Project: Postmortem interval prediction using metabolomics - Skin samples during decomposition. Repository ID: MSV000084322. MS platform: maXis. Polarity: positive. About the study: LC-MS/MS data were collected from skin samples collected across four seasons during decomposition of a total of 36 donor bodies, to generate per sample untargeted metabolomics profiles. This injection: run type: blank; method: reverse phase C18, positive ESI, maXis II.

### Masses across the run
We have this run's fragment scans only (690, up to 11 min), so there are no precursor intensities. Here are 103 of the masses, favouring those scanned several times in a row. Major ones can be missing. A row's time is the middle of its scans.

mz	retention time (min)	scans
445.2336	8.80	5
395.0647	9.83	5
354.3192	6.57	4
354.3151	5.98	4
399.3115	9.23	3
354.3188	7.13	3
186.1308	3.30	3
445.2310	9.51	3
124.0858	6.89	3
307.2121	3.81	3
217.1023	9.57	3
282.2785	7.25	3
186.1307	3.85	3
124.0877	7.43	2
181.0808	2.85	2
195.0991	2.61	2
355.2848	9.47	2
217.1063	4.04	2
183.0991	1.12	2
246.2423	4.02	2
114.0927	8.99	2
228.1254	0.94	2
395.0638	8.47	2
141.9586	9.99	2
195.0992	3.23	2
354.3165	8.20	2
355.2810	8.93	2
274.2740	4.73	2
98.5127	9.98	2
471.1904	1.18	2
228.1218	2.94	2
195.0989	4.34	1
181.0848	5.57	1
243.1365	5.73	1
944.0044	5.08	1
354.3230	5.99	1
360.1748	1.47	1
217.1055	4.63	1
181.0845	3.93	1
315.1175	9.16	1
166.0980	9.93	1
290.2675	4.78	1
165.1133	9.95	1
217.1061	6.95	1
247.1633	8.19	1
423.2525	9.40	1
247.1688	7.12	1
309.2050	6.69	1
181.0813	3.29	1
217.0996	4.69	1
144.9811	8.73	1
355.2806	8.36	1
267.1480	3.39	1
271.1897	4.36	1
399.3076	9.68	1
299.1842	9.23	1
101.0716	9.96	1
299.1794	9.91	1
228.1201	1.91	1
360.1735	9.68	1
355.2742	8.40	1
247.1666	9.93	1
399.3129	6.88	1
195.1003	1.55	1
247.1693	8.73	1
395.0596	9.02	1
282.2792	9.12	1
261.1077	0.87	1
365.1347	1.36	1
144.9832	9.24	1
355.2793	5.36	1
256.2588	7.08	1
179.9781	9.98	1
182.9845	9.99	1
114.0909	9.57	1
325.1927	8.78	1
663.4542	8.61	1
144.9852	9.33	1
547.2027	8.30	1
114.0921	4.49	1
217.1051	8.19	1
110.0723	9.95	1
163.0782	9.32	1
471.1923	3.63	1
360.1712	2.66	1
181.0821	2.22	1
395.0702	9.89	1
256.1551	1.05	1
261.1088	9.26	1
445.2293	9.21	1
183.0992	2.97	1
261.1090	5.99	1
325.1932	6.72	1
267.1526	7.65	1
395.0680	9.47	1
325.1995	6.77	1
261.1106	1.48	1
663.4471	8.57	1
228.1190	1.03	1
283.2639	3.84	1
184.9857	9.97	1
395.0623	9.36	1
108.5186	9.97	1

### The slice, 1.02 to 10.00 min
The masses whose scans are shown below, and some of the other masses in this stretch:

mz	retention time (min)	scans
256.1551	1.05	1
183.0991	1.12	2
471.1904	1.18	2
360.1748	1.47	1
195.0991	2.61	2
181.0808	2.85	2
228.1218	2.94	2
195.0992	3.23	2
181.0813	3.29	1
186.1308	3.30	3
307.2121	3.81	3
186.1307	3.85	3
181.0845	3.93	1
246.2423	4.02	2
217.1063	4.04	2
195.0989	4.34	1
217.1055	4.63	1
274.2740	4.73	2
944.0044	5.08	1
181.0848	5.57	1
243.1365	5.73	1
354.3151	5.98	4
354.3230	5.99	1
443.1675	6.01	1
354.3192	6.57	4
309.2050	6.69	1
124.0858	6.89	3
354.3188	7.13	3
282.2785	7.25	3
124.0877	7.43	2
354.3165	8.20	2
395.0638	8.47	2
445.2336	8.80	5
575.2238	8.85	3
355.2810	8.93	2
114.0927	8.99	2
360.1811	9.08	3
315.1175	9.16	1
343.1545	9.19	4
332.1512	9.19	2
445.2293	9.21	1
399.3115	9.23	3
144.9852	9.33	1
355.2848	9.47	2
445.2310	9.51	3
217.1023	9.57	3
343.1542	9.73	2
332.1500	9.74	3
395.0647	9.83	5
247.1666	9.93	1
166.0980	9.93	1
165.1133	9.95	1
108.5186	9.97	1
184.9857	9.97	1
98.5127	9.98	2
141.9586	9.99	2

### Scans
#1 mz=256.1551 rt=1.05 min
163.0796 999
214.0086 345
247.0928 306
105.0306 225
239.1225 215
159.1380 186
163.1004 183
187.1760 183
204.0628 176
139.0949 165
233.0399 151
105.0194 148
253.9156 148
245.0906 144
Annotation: Tentative composition C13H22NO4+. This ion alone may not settle the call. Much of the strong signal is not assigned to this ion.

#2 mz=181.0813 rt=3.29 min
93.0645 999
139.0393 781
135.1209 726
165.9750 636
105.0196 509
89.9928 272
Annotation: Reads as inorganic or metal-containing ion. This scan alone may not settle the call. Estimated probability 0.55.

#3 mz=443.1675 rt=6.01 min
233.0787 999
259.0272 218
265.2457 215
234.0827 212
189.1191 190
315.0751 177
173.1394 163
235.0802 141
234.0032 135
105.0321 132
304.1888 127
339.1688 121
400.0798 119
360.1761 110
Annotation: Tentative composition C22H28NaO8+. This scan alone may not settle the call. Much of the strong signal is not assigned to this ion.

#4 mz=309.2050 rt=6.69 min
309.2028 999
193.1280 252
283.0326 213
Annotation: Tentative composition C18H29O4+. This ion alone may not settle the call.

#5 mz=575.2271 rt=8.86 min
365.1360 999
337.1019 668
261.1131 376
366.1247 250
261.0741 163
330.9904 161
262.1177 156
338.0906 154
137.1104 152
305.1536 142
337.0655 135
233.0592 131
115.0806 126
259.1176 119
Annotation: Ion C31H36NaO9+, likely [M+Na]+ of C31H36O9; structure open. This scan alone may not settle the call. Estimated probability 0.74.
Fragment ions: 337.1019 C18H18NaO5+; 337.0655 C17H14NaO6+; 261.1131 C15H17O4+

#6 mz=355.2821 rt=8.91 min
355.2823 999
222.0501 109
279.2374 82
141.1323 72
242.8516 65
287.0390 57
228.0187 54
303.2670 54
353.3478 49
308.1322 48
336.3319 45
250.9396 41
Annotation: Tentative composition C21H39O4+. This scan alone may not settle the call.

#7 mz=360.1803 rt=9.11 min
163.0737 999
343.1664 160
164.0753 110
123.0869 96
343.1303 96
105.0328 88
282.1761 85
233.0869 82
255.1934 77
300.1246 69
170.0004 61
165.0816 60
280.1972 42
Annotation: Tentatively Di(propylene glycol) dibenzoate, CC(COCC(C)OC(=O)c1ccccc1)OC(=O)c1ccccc1 or a related isomer (C20H22O5, [M+NH4]+). This scan alone may not settle the call. Estimated probability 0.60.
Fragment ions: 300.1246 C17H18NO4+ loss of C3H8O; 163.0737 C10H11O2+; 105.0328 C7H5O+
Candidates for C20H22O5 [M+NH4]+, with the chance of each: 0.26 Di(propylene glycol) dibenzoate, CC(COCC(C)OC(=O)c1ccccc1)OC(=O)c1ccccc1; 0.09 2-(2-benzoyloxypropoxy)propyl benzoate, CC(COC(=O)c1ccccc1)OCC(C)OC(=O)c1ccccc1; 0.08 2-(1-benzoyloxypropan-2-yloxy)propyl benzoate, CC(COC(=O)c1ccccc1)OC(C)COC(=O)c1ccccc1; 0.06 3-(3-benzoyloxypropoxy)propyl benzoate, O=C(OCCCOCCCOC(=O)c1ccccc1)c1ccccc1; 0.51 something else

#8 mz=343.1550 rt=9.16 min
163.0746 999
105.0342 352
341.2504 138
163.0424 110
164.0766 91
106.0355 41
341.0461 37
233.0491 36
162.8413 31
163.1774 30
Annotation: [M+H]+ of C20H22O5, probably Di(propylene glycol) dibenzoate, CC(COCC(C)OC(=O)c1ccccc1)OC(=O)c1ccccc1. This scan alone may not settle the call. Estimated probability 0.76.
Fragment ions: 163.0746 C10H11O2+ (piece *CC(C)OC(=O)c1ccccc1); 105.0342 C7H5O+ benzoyl
Candidates for C20H22O5 [M+H]+, with the chance of each: 0.76 Di(propylene glycol) dibenzoate, CC(COCC(C)OC(=O)c1ccccc1)OC(=O)c1ccccc1; 0.03 2-(2-benzoyloxypropoxy)propyl benzoate, CC(COC(=O)c1ccccc1)OCC(C)OC(=O)c1ccccc1; 0.21 something else

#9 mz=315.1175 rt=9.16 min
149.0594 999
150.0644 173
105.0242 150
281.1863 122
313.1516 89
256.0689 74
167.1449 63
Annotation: Ion C16H20NaO5+, likely [M+Na]+ of C16H20O5; structure open. This scan alone may not settle the call. Estimated probability 0.75.
Fragment ions: 149.0594 C9H9O2+
Candidates for C16H20O5 [M+Na]+, with the chance of each: 0.31 2-[2-(2-prop-2-ynoxyethoxy)ethoxy]ethyl benzoate, C#CCOCCOCCOCCOC(=O)c1ccccc1; 0.69 something else

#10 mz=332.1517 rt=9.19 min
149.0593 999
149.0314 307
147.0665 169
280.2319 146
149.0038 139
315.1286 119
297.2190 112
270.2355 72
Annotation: The ion is C18H22NO5+. This scan alone may not settle the call. Estimated probability 0.93.
Fragment ions: 149.0593 C9H9O2+; 147.0665 C6H11O4+

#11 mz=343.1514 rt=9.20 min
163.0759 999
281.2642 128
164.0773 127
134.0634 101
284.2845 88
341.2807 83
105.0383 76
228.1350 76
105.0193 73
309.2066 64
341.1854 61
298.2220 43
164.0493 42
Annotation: [M+H]+ of C20H22O5; best candidate, uncertain: Di(propylene glycol) dibenzoate, CC(COCC(C)OC(=O)c1ccccc1)OC(=O)c1ccccc1. This scan alone may not settle the call. Estimated probability 0.70.
Fragment ions: 163.0759 C10H11O2+; 105.0193 C3H5O4+
Candidates for C20H22O5 [M+H]+, with the chance of each: 0.70 Di(propylene glycol) dibenzoate, CC(COCC(C)OC(=O)c1ccccc1)OC(=O)c1ccccc1; 0.07 3-(3-benzoyloxypropoxy)propyl benzoate, O=C(OCCCOCCCOC(=O)c1ccccc1)c1ccccc1; 0.06 2-(2-benzoyloxypropoxy)propyl benzoate, CC(COC(=O)c1ccccc1)OCC(C)OC(=O)c1ccccc1; 0.17 something else

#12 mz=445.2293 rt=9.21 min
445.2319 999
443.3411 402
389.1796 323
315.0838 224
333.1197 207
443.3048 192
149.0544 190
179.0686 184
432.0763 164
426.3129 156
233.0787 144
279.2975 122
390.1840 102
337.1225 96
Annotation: Tentative composition C20H39NaO7P+. This scan alone may not settle the call.

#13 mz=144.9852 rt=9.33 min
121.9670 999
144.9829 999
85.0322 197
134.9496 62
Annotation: Reads as inorganic or metal-containing ion. This scan alone may not settle the call. Estimated probability 0.78.

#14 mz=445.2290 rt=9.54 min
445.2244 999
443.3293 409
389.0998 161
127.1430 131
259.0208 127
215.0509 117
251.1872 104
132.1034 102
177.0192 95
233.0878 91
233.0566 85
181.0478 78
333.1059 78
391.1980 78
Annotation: Precursor loses 3 H2O to 391.1980. Small ions: 132.1034 C6H14NO2+.

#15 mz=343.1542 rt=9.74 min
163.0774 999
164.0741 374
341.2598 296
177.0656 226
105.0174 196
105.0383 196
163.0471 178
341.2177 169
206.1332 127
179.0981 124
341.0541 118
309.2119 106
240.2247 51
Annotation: Tentative composition C20H23O5+. Much of the strong signal is not assigned to this ion.

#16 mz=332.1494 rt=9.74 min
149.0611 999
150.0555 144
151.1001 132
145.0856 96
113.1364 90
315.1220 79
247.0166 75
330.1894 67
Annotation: Tentative composition C18H22NO5+. Estimated probability 0.68.
Fragment ions: 315.1220 C18H19O5+ loss of NH3; 150.0555 C8H8NO2+; 149.0611 C9H9O2+; 145.0856 C7H13O3+

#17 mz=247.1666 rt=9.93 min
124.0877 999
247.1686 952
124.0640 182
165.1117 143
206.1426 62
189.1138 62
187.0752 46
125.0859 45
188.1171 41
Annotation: Tentative composition C12H19N6+. Estimated probability 0.74.
Fragment ions: 247.1686 precursor; 189.1138 C10H13N4+ loss of C2H6N2; 188.1171 C11H14N3+ loss of CH5N3; 124.0877 C6H10N3+

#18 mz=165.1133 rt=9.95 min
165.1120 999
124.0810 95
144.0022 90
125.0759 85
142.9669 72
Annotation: Tentative composition C8H13N4+. This scan alone may not settle the call.

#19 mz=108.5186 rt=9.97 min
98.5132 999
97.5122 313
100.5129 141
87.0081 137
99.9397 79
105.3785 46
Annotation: Reads as inorganic or metal-containing ion. This scan alone may not settle the call. Estimated probability 0.78.

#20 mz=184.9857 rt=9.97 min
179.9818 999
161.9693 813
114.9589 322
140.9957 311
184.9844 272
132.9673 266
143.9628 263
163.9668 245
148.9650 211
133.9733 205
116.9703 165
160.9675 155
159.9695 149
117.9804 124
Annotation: Reads as inorganic or metal-containing ion. Estimated probability 0.80.

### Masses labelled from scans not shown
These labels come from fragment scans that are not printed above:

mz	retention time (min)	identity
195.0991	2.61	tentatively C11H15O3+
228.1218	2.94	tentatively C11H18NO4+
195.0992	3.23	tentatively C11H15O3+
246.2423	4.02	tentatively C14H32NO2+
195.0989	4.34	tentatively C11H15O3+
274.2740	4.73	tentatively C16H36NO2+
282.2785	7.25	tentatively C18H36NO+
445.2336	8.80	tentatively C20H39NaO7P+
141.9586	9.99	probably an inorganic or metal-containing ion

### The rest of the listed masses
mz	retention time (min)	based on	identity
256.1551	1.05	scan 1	tentatively C13H22NO4+ (the spectrum may be mixed)
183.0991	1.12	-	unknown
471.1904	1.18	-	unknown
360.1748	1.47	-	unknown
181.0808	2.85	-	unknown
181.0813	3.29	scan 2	probably an inorganic or metal-containing ion
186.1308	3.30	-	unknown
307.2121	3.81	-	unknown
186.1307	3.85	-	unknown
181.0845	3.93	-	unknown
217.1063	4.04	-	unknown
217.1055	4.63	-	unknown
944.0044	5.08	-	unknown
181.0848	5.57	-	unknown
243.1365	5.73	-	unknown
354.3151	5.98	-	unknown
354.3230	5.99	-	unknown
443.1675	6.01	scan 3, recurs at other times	tentatively C22H28NaO8+ (the spectrum may be mixed) (perhaps background, or a peak's tail)
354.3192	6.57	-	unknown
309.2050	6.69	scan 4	tentatively C18H29O4+
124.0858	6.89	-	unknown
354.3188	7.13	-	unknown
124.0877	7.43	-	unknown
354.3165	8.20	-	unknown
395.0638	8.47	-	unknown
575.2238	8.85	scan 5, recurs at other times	probably C31H36O9 [M+Na]+ (perhaps background, or a peak's tail)
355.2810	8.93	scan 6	tentatively C21H39O4+
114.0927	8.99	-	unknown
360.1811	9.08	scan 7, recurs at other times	tentatively Di(propylene glycol) dibenzoate or an isomer, C20H22O5 [M+NH4]+, usually a lab contaminant (perhaps background, or a peak's tail)
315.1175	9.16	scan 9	probably C16H20O5 [M+Na]+
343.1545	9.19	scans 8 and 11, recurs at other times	likely Di(propylene glycol) dibenzoate, C20H22O5 [M+H]+, usually a lab contaminant (perhaps background, or a peak's tail)
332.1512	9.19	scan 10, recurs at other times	probably C18H22NO5+ (perhaps background, or a peak's tail)
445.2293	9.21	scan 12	tentatively C20H39NaO7P+
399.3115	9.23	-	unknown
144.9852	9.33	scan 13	probably an inorganic or metal-containing ion
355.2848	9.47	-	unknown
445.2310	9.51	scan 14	unknown
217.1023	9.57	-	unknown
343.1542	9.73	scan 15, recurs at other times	tentatively C20H23O5+ (the spectrum may be mixed) (perhaps background, or a peak's tail)
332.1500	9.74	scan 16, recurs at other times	tentatively C18H22NO5+ (perhaps background, or a peak's tail)
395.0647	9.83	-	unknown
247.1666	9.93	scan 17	tentatively C12H19N6+
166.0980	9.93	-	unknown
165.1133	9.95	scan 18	tentatively C8H13N4+
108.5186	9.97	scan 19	probably an inorganic or metal-containing ion
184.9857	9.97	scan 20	probably an inorganic or metal-containing ion
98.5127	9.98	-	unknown